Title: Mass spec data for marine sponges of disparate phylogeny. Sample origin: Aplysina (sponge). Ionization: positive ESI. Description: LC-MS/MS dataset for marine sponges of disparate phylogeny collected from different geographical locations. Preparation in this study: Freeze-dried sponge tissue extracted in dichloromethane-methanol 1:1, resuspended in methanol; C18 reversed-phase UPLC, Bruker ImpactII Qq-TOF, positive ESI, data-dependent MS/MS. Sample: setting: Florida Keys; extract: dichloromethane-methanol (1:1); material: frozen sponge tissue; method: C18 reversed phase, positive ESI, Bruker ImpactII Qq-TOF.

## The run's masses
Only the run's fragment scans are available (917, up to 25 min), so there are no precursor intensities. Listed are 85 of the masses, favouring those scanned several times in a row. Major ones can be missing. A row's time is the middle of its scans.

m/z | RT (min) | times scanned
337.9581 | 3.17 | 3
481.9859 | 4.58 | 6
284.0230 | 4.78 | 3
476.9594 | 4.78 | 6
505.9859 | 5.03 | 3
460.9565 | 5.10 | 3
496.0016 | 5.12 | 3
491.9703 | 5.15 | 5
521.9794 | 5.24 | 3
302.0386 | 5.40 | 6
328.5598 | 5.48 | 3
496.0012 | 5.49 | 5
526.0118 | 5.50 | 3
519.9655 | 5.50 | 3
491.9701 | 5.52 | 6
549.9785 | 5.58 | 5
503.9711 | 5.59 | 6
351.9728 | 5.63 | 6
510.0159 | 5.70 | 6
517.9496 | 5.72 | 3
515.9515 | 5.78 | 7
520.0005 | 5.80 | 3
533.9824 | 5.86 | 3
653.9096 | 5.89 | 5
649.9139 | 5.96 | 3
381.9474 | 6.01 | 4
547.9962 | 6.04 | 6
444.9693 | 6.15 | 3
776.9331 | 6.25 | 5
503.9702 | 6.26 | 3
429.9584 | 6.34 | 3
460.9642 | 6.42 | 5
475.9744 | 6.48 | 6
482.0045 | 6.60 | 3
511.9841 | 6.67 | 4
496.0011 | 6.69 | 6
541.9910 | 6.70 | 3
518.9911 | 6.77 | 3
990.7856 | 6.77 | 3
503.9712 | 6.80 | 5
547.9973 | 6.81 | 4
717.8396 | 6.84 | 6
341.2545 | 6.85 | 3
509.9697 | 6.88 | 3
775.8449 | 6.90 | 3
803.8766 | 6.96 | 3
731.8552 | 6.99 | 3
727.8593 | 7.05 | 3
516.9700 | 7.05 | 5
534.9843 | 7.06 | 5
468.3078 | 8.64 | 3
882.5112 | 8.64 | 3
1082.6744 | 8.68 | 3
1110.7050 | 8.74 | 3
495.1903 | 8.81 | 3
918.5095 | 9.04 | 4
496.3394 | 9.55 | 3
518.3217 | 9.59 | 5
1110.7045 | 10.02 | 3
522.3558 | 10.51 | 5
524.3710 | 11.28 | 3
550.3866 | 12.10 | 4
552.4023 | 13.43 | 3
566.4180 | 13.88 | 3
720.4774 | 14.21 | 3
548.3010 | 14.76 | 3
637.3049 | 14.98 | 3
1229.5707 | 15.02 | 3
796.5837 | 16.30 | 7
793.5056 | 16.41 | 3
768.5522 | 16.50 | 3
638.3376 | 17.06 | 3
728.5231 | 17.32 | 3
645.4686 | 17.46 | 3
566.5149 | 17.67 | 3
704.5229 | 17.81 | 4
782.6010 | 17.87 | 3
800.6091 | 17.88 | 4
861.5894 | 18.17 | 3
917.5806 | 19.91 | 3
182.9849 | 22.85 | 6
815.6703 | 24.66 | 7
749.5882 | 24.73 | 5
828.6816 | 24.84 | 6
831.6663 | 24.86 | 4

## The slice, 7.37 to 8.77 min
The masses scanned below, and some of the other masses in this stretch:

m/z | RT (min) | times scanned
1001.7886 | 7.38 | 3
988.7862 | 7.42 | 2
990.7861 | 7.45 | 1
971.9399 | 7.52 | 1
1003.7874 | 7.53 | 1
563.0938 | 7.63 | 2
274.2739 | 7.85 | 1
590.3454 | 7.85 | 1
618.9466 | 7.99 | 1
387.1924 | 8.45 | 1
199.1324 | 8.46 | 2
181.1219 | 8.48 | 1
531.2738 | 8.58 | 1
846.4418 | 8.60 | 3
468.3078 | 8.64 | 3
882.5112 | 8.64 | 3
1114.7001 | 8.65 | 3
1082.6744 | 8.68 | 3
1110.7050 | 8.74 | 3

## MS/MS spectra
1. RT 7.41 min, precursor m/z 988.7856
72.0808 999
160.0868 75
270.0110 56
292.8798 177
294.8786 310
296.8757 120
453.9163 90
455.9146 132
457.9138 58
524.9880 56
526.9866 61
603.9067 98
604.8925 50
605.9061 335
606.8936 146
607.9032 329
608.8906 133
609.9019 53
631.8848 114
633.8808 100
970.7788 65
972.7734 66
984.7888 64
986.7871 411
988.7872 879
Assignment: Low-mass fragments fit 160.0868 C9H10N3+, 72.0808 C4H10N+.

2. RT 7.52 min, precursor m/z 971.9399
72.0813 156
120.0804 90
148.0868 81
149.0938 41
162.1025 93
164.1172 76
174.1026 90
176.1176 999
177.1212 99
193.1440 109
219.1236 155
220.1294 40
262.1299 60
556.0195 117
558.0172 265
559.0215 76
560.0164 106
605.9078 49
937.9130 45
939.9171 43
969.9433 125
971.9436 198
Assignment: Low-mass fragments fit 174.1026 C10H12N3+, 162.1025 C9H12N3+, 148.0868 C8H10N3+, 120.0804 C8H10N+, 72.0813 C4H10N+.

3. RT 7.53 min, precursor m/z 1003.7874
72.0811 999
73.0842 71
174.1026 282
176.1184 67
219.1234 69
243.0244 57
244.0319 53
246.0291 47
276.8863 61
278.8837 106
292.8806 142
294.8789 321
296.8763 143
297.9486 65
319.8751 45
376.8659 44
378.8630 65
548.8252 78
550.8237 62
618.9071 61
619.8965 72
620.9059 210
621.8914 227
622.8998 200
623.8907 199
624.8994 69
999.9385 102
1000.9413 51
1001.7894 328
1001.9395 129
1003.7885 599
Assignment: Low-mass fragments fit 174.1026 C10H12N3+, 72.0811 C4H10N+.

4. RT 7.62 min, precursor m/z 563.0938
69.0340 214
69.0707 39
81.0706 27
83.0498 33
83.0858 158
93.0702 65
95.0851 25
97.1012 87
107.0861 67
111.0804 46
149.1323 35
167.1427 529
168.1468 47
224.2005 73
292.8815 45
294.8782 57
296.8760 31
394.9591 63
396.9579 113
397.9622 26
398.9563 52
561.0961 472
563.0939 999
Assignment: Low-mass fragments fit 149.1323 C11H17+, 111.0804 C7H11O+, 107.0861 C8H11+, 97.1012 C7H13+, 93.0702 C7H9+, 83.0858 C6H11+, 69.0340 C4H5O+.

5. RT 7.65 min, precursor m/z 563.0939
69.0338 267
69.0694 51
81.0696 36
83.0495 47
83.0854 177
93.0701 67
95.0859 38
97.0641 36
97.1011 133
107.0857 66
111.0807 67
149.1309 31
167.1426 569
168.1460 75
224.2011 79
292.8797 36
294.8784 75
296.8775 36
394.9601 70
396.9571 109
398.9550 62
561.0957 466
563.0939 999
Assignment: Low-mass fragments fit 111.0807 C7H11O+, 107.0857 C8H11+, 97.1011 C7H13+, 95.0859 C7H11+, 93.0701 C7H9+, 83.0854 C6H11+, 83.0495 C5H7O+, 81.0696 C6H9+, 69.0694 C5H9+, 69.0338 C4H5O+.

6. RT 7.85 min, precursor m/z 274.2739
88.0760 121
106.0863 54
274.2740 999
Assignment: Tentative composition C16H36NO2+. A better scan would help confirm this.
Annotated peaks: 88.0760 C4H10NO+ loss of C12H26O; 106.0863 C4H12NO2+ loss of C12H24; 274.2740 precursor

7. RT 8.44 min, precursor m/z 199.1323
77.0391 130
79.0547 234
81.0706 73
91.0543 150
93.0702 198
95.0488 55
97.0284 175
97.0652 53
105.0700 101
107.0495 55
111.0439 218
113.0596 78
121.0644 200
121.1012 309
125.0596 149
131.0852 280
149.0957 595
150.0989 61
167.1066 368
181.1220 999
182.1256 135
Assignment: Ion formula C11H19O3+; adduct and structure open.
Annotated peaks: 77.0391 C6H5+; 79.0547 C6H7+ loss of C5H12O3; 81.0706 C6H9+ loss of C5H10O3; 91.0543 C7H7+; 93.0702 C7H9+ loss of C4H10O3; 95.0488 C6H7O+ loss of C5H12O2; 97.0284 C5H5O2+ loss of C6H14O; 97.0652 C6H9O+ loss of C5H10O2; 105.0700 C8H9+; 107.0495 C7H7O+; 111.0439 C6H7O2+ loss of C5H12O; 113.0596 C6H9O2+ loss of C5H10O; 121.0644 C8H9O+; 121.1012 C9H13+ loss of C2H6O3; 125.0596 C7H9O2+ loss of C4H10O; 131.0852 C10H11+; 149.0957 C10H13O+; 167.1066 C10H15O2+ loss of CH4O; 181.1220 C11H17O2+ loss of H2O

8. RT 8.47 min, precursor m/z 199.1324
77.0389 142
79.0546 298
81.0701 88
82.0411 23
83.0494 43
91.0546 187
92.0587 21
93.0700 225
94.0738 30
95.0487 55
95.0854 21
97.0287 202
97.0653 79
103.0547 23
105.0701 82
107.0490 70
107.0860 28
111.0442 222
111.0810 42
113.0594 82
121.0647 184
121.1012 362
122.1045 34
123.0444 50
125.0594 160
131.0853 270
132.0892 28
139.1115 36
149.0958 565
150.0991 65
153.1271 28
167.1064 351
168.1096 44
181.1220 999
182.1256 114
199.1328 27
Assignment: Ion formula C11H19O3+; adduct and structure open.
Annotated peaks: 77.0389 C6H5+; 79.0546 C6H7+ loss of C5H12O3; 81.0701 C6H9+ loss of C5H10O3; 83.0494 C5H7O+ loss of C6H12O2; 91.0546 C7H7+; 93.0700 C7H9+ loss of C4H10O3; 95.0487 C6H7O+ loss of C5H12O2; 97.0287 C5H5O2+ loss of C6H14O; 97.0653 C6H9O+ loss of C5H10O2; 105.0701 C8H9+; 107.0490 C7H7O+; 111.0442 C6H7O2+ loss of C5H12O; 111.0810 C7H11O+ loss of C4H8O2; 113.0594 C6H9O2+ loss of C5H10O; 121.0647 C8H9O+; 121.1012 C9H13+ loss of C2H6O3; 125.0594 C7H9O2+ loss of C4H10O; 131.0853 C10H11+; 149.0958 C10H13O+; 167.1064 C10H15O2+ loss of CH4O; 181.1220 C11H17O2+ loss of H2O; 199.1328 precursor

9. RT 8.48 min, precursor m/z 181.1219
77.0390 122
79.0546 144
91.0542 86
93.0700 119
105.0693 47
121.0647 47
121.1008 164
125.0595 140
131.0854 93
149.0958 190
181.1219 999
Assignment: Ion formula C11H17O2+; adduct and structure open.
Annotated peaks: 77.0390 C6H5+ loss of C5H12O2; 79.0546 C6H7+ loss of C5H10O2; 91.0542 C7H7+ loss of C4H10O2; 93.0700 C7H9+ loss of C4H8O2; 105.0693 C8H9+ loss of C3H8O2; 121.0647 C8H9O+ loss of C3H8O; 121.1008 C9H13+ loss of C2H4O2; 125.0595 C7H9O2+ loss of C4H8; 131.0854 C10H11+; 149.0958 C10H13O+ loss of CH4O; 181.1219 precursor

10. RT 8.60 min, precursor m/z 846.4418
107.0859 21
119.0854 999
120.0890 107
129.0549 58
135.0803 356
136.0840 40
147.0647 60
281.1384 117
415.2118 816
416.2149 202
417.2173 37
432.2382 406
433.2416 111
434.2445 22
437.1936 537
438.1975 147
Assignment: Low-mass fragments fit 135.0803 C9H11O+, 129.0549 C6H9O3+, 119.0854 C9H11+.

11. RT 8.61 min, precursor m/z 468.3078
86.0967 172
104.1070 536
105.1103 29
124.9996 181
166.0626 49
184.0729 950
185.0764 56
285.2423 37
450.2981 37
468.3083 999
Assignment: Lipid: LPC 14:0 (C22H46NO7P, [M+H]+).
Annotated peaks: 86.0967 C5H12N+; 104.1070 C5H14NO+; 124.9996 C2H6O4P+; 166.0626 C5H13NO3P+; 184.0729 C5H15NO4P+; 468.3083 precursor

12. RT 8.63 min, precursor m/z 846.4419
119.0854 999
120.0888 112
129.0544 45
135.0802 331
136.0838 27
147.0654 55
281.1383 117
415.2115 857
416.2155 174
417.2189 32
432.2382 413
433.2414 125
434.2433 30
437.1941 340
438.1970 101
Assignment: Low-mass fragments fit 147.0654 C6H11O4+, 135.0802 C9H11O+, 119.0854 C9H11+.

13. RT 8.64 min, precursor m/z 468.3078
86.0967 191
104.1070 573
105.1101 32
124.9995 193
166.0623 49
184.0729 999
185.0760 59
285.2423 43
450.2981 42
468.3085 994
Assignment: Level 3: LPC 14:0 | C22H46NO7P | [M+H]+.
Annotated peaks: 86.0967 C5H12N+; 104.1070 C5H14NO+; 124.9995 C2H6O4P+; 166.0623 C5H13NO3P+; 184.0729 C5H15NO4P+; 285.2423 C17H33O3+ loss of C5H14NO4P; 450.2981 C22H45NO6P+ loss of H2O; 468.3085 precursor

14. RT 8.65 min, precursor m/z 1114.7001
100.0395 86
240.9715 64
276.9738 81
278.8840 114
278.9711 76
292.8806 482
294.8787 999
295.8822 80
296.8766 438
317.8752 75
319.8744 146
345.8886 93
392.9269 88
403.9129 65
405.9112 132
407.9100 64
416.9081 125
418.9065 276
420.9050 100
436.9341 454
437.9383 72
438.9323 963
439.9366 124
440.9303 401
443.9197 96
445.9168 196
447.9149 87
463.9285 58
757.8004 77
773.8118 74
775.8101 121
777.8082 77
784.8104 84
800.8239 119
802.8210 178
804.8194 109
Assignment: Low-mass fragments fit 100.0395 C4H6NO2+.

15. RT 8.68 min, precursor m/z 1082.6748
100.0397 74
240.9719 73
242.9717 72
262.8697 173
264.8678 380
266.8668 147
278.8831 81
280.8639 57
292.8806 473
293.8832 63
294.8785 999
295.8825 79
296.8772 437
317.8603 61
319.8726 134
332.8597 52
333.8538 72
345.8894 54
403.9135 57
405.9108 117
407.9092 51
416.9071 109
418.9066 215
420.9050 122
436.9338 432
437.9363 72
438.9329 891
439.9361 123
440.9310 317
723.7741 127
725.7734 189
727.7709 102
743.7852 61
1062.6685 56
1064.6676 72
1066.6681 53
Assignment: Low-mass fragments fit 100.0397 C4H6NO2+.

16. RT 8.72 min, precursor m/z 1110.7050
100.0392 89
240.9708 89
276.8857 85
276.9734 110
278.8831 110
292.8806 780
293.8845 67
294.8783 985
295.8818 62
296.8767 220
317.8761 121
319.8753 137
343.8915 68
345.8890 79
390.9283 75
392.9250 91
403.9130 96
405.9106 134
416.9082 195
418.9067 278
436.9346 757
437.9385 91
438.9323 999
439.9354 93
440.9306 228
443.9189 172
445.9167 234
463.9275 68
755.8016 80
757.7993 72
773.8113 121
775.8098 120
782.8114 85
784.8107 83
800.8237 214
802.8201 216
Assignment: Low-mass fragments fit 100.0392 C4H6NO2+.

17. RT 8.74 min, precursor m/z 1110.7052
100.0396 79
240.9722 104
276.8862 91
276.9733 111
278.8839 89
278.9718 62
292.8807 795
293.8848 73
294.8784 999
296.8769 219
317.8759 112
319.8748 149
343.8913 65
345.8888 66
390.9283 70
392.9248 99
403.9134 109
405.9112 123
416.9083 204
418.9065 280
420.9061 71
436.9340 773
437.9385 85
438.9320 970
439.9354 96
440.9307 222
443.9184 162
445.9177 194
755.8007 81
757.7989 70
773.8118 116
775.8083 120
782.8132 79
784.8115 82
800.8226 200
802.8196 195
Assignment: Low-mass fragments fit 100.0396 C4H6NO2+.

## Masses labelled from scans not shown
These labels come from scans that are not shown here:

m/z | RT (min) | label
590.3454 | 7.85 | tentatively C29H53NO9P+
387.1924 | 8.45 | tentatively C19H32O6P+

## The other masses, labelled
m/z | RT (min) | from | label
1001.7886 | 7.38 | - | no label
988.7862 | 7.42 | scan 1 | no label
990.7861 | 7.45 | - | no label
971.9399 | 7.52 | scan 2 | no label
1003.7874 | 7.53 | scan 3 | no label
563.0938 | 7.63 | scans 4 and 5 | no label
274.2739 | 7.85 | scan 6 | tentatively C16H36NO2+
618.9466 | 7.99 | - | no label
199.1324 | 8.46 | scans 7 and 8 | C11H19O3+
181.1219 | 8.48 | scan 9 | C11H17O2+
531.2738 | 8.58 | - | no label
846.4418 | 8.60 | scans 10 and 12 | no label
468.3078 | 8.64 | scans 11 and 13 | LPC 14:0, C22H46NO7P [M+H]+
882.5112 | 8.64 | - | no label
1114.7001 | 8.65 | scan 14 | no label
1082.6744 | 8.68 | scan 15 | no label
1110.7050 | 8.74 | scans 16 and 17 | no label